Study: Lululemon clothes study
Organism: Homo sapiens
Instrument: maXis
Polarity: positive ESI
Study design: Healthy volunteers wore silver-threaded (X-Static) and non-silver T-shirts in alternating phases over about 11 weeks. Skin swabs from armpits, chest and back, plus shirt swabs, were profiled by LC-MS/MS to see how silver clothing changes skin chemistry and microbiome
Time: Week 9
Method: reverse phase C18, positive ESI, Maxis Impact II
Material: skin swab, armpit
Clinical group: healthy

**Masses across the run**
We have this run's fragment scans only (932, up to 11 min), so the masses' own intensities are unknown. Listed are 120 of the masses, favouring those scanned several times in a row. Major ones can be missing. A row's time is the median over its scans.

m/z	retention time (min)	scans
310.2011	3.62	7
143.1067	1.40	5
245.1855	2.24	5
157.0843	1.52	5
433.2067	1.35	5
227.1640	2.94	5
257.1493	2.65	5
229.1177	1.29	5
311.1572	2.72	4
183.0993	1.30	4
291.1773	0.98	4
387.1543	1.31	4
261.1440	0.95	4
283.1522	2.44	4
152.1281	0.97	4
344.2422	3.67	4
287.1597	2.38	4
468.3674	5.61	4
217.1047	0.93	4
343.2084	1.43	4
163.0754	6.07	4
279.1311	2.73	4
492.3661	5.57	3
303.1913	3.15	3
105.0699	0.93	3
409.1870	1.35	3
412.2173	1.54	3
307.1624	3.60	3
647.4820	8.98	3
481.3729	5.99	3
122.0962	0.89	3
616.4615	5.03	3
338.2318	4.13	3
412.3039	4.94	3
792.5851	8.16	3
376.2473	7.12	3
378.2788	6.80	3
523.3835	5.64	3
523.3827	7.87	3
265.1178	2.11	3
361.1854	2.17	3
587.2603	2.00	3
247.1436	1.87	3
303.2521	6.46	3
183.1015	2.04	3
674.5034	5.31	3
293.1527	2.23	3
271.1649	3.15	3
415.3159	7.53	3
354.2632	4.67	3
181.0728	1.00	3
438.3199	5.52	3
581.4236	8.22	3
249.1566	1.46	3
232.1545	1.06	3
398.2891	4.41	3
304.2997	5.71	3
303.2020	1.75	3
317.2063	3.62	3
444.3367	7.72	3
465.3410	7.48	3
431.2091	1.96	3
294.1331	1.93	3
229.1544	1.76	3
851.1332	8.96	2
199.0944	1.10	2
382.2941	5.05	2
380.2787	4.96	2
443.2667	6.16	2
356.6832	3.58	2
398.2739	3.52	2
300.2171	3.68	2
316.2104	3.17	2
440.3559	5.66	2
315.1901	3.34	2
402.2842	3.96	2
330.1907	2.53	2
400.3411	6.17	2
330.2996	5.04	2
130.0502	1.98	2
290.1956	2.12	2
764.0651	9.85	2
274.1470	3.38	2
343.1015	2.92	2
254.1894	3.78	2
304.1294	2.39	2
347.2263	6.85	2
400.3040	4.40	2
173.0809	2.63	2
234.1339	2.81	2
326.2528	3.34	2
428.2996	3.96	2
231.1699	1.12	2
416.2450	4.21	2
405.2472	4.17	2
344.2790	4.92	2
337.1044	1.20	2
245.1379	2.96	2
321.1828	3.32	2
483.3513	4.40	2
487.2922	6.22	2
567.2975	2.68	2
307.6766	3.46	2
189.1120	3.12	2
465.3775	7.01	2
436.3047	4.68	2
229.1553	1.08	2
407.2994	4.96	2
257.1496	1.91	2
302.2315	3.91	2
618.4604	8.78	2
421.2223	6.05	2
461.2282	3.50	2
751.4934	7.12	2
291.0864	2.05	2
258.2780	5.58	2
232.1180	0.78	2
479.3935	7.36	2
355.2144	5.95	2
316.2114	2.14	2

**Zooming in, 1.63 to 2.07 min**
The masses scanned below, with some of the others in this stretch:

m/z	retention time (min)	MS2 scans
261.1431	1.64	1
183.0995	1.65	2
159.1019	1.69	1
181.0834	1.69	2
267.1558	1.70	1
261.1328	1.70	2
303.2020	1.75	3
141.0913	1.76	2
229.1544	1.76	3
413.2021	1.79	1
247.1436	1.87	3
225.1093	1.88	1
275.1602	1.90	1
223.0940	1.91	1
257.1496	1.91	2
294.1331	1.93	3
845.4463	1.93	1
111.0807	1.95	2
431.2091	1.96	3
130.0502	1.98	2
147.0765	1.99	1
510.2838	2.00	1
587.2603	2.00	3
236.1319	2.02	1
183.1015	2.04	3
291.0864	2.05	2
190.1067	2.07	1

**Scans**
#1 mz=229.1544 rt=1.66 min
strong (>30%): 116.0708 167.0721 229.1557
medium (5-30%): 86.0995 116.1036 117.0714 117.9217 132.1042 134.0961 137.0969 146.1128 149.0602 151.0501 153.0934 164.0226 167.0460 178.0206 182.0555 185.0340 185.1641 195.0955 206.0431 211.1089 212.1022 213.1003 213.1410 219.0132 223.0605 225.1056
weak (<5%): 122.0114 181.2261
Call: Best ion formula, uncertain: C11H21N2O3+. This scan alone may not settle the call. Some main peaks are unassigned, so the spectrum may be mixed.

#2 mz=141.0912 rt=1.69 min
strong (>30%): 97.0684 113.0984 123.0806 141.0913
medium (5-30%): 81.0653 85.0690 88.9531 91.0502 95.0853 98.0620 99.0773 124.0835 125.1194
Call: Mass differences fit H2O to 123.0806, CH2O2 to 95.0853. Fragments: 123.0806 C8H11O+, 95.0853 C7H11+. C8H13O2+; most likely C8H12O2 as [M+H]+. No structure assigned.

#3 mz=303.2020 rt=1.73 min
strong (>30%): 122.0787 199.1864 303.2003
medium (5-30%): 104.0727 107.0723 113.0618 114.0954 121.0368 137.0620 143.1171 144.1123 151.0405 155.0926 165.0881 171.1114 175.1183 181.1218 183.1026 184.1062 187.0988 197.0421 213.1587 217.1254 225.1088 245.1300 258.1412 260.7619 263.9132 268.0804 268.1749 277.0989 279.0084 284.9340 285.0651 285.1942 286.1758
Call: Mass differences fit NH3 to 286.1758, H2O to 285.1942. No confident formula. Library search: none.

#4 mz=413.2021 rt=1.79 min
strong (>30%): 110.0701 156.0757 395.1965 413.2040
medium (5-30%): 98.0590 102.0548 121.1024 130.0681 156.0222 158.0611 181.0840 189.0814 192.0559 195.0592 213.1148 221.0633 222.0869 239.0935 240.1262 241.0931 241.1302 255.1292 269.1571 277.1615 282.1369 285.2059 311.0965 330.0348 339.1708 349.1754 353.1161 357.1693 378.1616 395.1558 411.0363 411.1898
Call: Fragments with one fitting formula: 121.1024 C9H13+, 102.0548 C4H8NO2+. No confident formula. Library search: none.

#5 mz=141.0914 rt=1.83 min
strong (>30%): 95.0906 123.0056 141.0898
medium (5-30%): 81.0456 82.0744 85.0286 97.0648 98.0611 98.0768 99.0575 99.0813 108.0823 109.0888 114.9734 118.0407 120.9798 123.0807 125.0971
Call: Mass differences fit H2O to 123.0807, C2H2O to 99.0813, C4H8 to 85.0286. Fragment formulas: 123.0807 C8H11O+, 97.0648 C6H9O+, 85.0286 C4H5O2+. Best ion formula, uncertain: C8H13O2+.

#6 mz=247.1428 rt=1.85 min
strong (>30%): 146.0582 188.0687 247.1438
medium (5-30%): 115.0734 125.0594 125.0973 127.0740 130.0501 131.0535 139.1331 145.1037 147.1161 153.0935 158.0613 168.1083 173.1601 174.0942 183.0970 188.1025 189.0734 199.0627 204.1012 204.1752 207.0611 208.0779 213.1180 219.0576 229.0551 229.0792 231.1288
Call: Mass differences fit C3H9N to 188.0687. Peaks explained: 188.0687 C11H10NO2+, 147.1161 C11H15+, 146.0582 C9H8NO+, 127.0740 C7H11O2+. [M]+ of C14H19N2O2; best candidate, uncertain: Hypaphorine, C[N+](C)(C)C(Cc1c[nH]c2ccccc12)C(=O)O. Some main peaks are unassigned, so the spectrum may be mixed.

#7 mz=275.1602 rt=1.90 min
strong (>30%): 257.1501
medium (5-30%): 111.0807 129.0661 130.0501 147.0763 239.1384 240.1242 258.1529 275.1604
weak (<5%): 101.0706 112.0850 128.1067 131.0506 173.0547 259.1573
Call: Assigned ions: 257.1501 C12H21N2O4+, 147.0763 C5H11N2O3+, 111.0807 C7H11O+. Composition C12H23N2O5+; not identified further.

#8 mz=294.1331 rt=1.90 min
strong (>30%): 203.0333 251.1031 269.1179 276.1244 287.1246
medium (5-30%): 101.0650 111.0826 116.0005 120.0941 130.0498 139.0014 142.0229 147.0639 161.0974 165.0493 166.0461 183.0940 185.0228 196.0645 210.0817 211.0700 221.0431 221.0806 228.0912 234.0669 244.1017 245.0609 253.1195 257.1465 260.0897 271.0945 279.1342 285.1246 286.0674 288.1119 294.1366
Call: Mass differences fit H2O to 276.1244. Best ion formula, uncertain: C15H20NO5+. This scan alone may not settle the call. Some main peaks are unassigned, so the spectrum may be mixed.

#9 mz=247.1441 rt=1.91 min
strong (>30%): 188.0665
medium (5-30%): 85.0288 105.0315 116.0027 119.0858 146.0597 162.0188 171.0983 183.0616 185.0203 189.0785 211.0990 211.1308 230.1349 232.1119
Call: Best ion formula, uncertain: C14H19N2O2+. This scan alone may not settle the call. Some main peaks are unassigned, so the spectrum may be mixed.

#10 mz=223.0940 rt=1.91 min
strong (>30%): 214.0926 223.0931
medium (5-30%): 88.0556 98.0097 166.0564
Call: Composition C10H16NaO4+; not identified further. This scan alone may not settle the call.

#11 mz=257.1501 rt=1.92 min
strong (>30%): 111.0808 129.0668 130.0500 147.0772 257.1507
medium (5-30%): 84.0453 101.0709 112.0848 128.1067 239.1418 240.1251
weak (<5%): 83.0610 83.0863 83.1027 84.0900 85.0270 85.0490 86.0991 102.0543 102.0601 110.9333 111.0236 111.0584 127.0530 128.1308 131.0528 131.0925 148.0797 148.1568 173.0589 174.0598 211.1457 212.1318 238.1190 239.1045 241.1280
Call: Fragments: 240.1251 C12H18NO4+, 147.0772 C5H11N2O3+, 130.0500 C5H8NO3+, 129.0668 C5H9N2O2+, 111.0808 C7H11O+, 101.0709 C4H9N2O+. Composition C12H21N2O4+; not identified further. Likely class: Carboxylic acids and derivatives.

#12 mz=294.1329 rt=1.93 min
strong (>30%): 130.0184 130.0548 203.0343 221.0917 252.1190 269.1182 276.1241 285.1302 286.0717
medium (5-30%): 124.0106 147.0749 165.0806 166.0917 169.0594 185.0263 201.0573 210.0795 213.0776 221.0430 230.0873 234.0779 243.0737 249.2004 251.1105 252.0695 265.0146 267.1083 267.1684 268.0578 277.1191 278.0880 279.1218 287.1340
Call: Mass differences fit H2O to 276.1241. Best ion formula, uncertain: C15H20NO5+. This scan alone may not settle the call. Some main peaks are unassigned, so the spectrum may be mixed.

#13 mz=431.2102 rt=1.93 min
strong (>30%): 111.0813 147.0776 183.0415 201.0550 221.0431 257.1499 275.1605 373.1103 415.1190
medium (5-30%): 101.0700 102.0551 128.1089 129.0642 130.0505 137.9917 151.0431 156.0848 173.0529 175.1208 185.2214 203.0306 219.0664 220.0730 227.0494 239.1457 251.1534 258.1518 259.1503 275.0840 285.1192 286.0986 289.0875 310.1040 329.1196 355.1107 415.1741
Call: Fragments with one fitting formula: 128.1089 C7H14NO+, 102.0551 C4H8NO2+, 101.0700 C4H9N2O+. Ranked ion formulas (unconfirmed): C22H31N4O3S+, score 0.09. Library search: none.

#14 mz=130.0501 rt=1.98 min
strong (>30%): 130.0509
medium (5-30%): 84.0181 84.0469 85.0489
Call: Composition C5H8NO3+; not identified further.

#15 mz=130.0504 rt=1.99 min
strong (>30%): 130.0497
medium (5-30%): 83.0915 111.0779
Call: Composition C5H8NO3+; not identified further. Possibly formed in the source.

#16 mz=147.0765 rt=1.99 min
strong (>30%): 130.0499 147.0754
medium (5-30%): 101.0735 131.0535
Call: Mass differences fit NH3 to 130.0499. C5H11N2O3+; most likely C5H10N2O3 as [M+H]+. No structure assigned.
Ranked candidates for C5H10N2O3 [M+H]+:
Glutamine, NC(=O)CCC(N)C(=O)O 37%
3-amino-2-[formyl(methyl)amino]propanoic acid, CN(C=O)C(CN)C(=O)O 6%
2-oxoethyl N-(2-aminoethyl)carbamate, NCCNC(=O)OCC=O 5%
something else 52%

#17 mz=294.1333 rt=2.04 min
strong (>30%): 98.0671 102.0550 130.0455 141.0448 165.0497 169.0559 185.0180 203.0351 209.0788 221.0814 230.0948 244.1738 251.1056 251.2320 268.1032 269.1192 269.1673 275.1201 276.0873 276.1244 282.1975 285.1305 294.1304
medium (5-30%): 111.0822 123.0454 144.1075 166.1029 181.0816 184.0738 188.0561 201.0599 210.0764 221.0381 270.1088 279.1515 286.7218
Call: Mass differences fit H2O to 276.1244. Best ion formula, uncertain: C15H20NO5+. This scan alone may not settle the call. Some main peaks are unassigned, so the spectrum may be mixed.

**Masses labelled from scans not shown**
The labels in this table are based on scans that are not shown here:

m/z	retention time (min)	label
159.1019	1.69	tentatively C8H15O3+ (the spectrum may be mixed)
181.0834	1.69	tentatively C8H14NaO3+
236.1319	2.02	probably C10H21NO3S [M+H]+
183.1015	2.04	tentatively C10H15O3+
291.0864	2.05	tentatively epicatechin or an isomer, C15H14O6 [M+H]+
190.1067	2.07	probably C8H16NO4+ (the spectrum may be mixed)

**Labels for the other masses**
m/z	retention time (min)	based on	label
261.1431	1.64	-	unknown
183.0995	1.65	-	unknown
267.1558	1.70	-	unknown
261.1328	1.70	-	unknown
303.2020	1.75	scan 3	unknown
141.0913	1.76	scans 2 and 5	probably C8H12O2 [M+H]+
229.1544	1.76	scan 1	tentatively C11H21N2O3+ (the spectrum may be mixed)
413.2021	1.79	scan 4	unknown
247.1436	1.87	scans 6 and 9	tentatively Hypaphorine, C14H19N2O2 [M]+ (the spectrum may be mixed)
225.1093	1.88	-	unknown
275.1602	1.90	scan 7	C12H23N2O5+
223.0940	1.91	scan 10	probably C10H16NaO4+
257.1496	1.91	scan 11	C12H21N2O4+
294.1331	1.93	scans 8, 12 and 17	tentatively C15H20NO5+ (the spectrum may be mixed)
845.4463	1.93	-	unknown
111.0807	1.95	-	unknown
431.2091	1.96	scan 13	unknown
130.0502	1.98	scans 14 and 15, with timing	probably [M+H-NH3]+ of the molecule that gives 147.0765 (C5H10N2O3)
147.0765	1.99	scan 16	probably C5H10N2O3 [M+H]+
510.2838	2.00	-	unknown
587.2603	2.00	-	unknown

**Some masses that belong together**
- At 1.99 min, 2 masses probably come from one molecule, C5H10N2O3: 147.0765 [M+H]+ and 130.0502 [M+H-NH3]+.